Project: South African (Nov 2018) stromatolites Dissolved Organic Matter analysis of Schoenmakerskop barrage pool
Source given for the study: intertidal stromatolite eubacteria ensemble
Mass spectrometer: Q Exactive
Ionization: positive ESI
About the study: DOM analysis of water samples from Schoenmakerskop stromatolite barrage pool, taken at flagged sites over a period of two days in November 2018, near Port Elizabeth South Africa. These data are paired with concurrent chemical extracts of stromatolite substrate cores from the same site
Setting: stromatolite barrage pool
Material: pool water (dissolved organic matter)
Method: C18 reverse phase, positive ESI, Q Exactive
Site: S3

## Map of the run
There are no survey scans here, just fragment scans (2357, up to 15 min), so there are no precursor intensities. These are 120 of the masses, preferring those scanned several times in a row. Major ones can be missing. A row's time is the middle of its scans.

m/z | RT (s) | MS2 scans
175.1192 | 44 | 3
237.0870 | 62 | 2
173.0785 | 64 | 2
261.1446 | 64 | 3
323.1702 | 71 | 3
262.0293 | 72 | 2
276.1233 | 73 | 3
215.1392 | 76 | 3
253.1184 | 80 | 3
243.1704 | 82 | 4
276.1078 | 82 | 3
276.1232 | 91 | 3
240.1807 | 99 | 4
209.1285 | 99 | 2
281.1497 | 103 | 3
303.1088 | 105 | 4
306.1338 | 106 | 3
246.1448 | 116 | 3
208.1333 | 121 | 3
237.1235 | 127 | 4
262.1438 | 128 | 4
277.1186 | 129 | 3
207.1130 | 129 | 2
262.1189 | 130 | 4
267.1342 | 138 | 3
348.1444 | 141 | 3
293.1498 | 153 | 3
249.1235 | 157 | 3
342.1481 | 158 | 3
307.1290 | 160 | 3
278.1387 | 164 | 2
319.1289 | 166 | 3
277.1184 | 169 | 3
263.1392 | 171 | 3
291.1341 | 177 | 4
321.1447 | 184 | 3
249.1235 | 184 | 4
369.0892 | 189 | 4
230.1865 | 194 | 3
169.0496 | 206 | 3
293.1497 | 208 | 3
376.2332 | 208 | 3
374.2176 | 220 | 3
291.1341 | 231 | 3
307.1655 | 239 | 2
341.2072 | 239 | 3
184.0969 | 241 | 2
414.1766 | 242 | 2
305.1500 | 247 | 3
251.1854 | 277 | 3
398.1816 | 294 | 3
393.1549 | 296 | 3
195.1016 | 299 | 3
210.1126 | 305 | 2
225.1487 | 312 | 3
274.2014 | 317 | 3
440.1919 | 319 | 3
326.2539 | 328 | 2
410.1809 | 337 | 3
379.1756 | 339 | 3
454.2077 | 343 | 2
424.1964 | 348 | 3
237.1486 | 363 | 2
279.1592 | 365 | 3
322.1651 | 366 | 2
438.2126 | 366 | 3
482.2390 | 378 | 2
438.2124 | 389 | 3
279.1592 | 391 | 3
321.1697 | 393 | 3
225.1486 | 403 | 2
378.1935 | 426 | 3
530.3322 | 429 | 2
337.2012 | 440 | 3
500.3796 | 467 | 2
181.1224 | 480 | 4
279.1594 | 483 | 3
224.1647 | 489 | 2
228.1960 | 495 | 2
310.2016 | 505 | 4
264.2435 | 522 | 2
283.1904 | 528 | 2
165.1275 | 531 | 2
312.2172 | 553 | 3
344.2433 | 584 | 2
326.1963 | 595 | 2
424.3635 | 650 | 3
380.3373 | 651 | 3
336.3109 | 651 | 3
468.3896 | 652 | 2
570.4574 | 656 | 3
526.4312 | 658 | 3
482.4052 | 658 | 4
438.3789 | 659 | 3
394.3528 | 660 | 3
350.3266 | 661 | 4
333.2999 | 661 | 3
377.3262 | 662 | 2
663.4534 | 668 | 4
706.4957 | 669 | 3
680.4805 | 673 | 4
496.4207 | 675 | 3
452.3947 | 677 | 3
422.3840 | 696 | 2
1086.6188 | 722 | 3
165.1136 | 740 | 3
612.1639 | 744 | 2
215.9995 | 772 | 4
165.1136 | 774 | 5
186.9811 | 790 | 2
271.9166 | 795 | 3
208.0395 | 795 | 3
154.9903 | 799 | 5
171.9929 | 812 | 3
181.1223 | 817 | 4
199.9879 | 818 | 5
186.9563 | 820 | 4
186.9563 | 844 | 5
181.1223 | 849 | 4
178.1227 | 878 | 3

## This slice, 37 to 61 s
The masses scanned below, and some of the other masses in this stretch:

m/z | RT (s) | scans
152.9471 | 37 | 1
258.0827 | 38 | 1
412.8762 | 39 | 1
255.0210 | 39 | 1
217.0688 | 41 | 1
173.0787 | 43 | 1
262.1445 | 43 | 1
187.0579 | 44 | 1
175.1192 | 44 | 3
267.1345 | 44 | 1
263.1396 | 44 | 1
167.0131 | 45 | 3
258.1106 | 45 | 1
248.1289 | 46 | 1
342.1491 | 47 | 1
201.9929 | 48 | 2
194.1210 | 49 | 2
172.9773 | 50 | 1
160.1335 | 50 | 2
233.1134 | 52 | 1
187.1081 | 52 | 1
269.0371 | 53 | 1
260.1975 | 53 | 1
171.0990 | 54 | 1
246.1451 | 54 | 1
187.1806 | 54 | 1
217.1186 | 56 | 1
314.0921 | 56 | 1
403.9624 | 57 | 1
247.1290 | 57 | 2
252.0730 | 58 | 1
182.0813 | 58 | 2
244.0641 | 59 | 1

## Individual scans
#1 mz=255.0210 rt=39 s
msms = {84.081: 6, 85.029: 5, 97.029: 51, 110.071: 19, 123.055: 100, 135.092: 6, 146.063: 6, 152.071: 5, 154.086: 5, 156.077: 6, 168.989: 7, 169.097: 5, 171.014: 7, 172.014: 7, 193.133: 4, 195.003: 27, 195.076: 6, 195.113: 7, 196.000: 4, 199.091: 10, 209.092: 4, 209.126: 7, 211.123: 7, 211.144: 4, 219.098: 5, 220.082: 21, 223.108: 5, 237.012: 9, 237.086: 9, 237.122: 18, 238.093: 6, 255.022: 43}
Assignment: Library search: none. Formula: undetermined.

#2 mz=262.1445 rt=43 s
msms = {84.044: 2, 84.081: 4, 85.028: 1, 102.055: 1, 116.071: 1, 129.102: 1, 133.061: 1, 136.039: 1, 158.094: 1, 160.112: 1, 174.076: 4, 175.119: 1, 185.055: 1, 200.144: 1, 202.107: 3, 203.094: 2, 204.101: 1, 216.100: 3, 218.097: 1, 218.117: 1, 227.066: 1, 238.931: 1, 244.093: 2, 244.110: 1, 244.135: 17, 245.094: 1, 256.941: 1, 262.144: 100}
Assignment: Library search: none. Formula: undetermined. Mass differences fit H2O to 244.135. Fragments with one fitting formula: 116.071 C5H10NO2+, 102.055 C4H8NO2+, 85.028 C4H5O2+, 84.081 C5H10N+, 84.044 C4H6NO+.

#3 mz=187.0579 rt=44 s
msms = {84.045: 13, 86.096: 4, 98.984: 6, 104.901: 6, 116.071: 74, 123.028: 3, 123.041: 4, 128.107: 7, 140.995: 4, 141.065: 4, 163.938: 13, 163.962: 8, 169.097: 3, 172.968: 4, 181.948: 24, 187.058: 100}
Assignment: Best ion formula, uncertain: C6H12NaO5+. A better scan would help confirm this.

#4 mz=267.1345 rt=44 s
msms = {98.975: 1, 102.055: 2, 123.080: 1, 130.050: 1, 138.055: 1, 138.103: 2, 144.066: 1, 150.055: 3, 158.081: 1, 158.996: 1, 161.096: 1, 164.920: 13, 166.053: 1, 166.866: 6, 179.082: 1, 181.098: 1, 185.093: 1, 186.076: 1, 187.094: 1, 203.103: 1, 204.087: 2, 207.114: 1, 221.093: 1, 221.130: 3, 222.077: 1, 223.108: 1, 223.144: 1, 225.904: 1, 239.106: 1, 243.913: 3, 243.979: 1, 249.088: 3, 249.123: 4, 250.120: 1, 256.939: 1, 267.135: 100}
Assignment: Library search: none. Formula: undetermined. Mass differences fit H2O to 249.123, CO2 to 223.144. Fragments with one fitting formula: 158.081 C7H12NO3+, 144.066 C6H10NO3+, 138.103 C7H12N3+, 138.055 C7H8NO2+, 102.055 C4H8NO2+.

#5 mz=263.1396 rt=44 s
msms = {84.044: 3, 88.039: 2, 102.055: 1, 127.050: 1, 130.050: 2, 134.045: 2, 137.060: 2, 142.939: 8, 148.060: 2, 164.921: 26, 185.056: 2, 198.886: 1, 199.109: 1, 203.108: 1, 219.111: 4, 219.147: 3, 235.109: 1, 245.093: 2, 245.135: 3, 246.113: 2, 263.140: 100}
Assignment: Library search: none. Formula: undetermined. Fragments with one fitting formula: 137.060 C8H9O2+, 130.050 C5H8NO3+, 127.050 C5H7N2O2+, 88.039 C3H6NO2+, 84.044 C4H6NO+.

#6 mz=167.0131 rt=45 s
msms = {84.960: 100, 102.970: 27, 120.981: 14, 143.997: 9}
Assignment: Reads as inorganic or metal-containing ion.

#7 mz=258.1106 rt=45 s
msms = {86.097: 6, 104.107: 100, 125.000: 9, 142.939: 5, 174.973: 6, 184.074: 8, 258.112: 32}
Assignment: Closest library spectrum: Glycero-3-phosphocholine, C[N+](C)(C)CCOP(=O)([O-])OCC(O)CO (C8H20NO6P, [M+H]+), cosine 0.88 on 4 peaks; too weak to name it. Candidate ion formulas, none certain: C8H21NO6P+, score 0.38. Fragments with one fitting formula: 104.107 C5H14NO+, 86.097 C5H12N+.

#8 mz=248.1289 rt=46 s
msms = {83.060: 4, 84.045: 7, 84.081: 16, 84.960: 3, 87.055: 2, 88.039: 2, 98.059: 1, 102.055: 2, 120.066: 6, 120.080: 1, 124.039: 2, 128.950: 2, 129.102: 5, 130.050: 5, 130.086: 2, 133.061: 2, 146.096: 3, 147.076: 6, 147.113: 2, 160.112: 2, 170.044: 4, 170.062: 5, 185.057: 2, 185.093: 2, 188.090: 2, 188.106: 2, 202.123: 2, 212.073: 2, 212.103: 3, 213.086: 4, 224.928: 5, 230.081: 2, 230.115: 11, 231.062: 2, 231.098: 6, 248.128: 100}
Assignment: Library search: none. Formula: undetermined. Fragments with one fitting formula: 130.050 C5H8NO3+, 129.102 C6H13N2O+, 84.081 C5H10N+, 84.045 C4H6NO+, 83.060 C4H7N2+.

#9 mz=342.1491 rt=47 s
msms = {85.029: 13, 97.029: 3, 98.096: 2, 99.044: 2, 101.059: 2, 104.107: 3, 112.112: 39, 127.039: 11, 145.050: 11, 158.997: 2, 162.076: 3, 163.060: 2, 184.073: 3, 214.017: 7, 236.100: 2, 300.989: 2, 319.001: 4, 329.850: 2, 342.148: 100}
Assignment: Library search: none. Formula: undetermined. Fragments with one fitting formula: 145.050 C6H9O4+, 127.039 C6H7O3+, 112.112 C7H14N+, 97.029 C5H5O2+, 85.029 C4H5O2+.

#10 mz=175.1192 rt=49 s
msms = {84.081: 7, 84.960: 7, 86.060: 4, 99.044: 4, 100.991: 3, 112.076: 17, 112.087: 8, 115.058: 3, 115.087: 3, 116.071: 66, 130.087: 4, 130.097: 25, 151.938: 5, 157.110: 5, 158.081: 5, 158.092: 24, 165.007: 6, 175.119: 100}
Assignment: Assigned product ions: 158.092 C6H12N3O2+, 130.097 C5H12N3O+, 116.071 C5H10NO2+, 112.087 C5H10N3+. [M+H]+ of C6H14N4O2, probably Arginine, NC(N)=NCCCC(N)C(=O)O. Likely class: Carboxylic acids and derivatives.
Ranked candidates for C6H14N4O2 [M+H]+: 0.74 Arginine, NC(N)=NCCCC(N)C(=O)O | 0.26 none of these

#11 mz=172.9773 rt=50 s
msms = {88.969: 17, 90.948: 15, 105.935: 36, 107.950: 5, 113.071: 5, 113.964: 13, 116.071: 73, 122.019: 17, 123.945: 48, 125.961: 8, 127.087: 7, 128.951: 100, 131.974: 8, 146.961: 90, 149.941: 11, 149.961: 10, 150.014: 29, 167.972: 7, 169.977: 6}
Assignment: Reads as inorganic or metal-containing ion.

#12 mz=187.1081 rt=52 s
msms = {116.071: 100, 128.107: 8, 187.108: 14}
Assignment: Assigned product ions: 128.107 C7H14NO+, 116.071 C5H10NO2+. [M+H]+ of C8H14N2O3; a weak lead is Alanyl-proline, CC(N)C(=O)N1CCCC1C(=O)O or something close to it.

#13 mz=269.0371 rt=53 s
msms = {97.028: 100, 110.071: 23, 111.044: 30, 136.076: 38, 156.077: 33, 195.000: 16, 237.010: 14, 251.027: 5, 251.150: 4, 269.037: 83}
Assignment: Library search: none. Formula: undetermined. Mass differences fit CH4O to 237.010.

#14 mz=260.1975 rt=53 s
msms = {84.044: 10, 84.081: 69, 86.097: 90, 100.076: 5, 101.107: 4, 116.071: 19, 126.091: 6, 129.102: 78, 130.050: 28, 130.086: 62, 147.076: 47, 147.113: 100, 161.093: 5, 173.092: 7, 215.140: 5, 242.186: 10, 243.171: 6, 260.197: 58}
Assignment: Assigned product ions: 147.113 C6H15N2O2+, 86.097 C5H12N+. Likely formula C12H25N3O3 ([M+H]+, ion C12H26N3O3+).
Ranked candidates for C12H25N3O3 [M+H]+: 0.20 isoleucyl-lysine, CCC(C)C(N)C(=O)NC(CCCCN)C(=O)O | 0.12 leucyllysine, CC(C)CC(N)C(=O)NC(CCCCN)C(=O)O | 0.68 none of these

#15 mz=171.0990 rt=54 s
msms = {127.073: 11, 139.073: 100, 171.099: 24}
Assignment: [M+H]+ of C5H10N6O, probably 2-N-(methoxymethyl)-1,3,5-triazine-2,4,6-triamine, COCNc1nc(N)nc(N)n1.
Ranked candidates for C5H10N6O [M+H]+: 0.72 2-N-(methoxymethyl)-1,3,5-triazine-2,4,6-triamine, COCNc1nc(N)nc(N)n1 | 0.28 none of these

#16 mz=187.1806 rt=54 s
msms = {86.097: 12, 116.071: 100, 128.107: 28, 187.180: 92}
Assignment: Assigned ions: 128.107 C7H14NO+, 86.097 C5H12N+. Best ion formula, uncertain: C10H23N2O+.

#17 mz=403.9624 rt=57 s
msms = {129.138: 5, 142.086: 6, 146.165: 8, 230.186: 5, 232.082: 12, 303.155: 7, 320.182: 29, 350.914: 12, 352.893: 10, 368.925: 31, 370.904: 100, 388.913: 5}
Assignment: Reads as inorganic or metal-containing ion. A better scan would help confirm this.

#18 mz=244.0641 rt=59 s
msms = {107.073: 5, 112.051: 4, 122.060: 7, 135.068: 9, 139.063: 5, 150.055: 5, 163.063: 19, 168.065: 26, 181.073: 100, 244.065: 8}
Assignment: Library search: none. Candidate ion formulas, none certain: C10H14NO4S+, score 0.71. Top candidate: [M+H]+ of C10H13NO4S. Assuming C10H14NO4S+: assigned ions: 168.065 C8H10NO3+, 150.055 C8H8NO2+, 122.060 C7H8NO+.

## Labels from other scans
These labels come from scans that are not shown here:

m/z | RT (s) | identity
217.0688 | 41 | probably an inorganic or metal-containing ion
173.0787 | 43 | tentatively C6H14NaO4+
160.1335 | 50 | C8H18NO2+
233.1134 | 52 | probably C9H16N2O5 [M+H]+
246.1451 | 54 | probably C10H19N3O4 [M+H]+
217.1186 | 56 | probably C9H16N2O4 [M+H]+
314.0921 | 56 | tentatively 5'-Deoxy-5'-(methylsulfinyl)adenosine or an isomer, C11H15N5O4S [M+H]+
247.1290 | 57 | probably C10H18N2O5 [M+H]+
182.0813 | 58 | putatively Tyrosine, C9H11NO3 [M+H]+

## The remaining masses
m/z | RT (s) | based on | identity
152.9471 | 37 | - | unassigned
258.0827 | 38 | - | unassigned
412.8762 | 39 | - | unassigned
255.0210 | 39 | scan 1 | unassigned
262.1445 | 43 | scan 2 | unassigned
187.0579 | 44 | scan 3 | tentatively C6H12NaO5+
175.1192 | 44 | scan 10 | likely Arginine, C6H14N4O2 [M+H]+
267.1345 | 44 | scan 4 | unassigned
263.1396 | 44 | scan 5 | unassigned
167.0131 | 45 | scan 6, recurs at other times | probably an inorganic or metal-containing ion (perhaps background, or a peak's tail)
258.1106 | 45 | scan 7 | unassigned
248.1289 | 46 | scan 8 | unassigned
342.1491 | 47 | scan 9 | unassigned
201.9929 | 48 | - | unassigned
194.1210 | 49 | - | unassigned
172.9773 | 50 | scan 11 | probably an inorganic or metal-containing ion
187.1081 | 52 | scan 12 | tentatively Alanyl-proline or an isomer, C8H14N2O3 [M+H]+
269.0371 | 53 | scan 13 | unassigned
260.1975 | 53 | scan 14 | probably C12H25N3O3 [M+H]+
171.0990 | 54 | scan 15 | likely 2-N-(methoxymethyl)-1,3,5-triazine-2,4,6-triamine, C5H10N6O [M+H]+
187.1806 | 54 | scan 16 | tentatively C10H23N2O+
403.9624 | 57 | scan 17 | probably an inorganic or metal-containing ion
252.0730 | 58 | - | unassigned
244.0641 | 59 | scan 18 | unassigned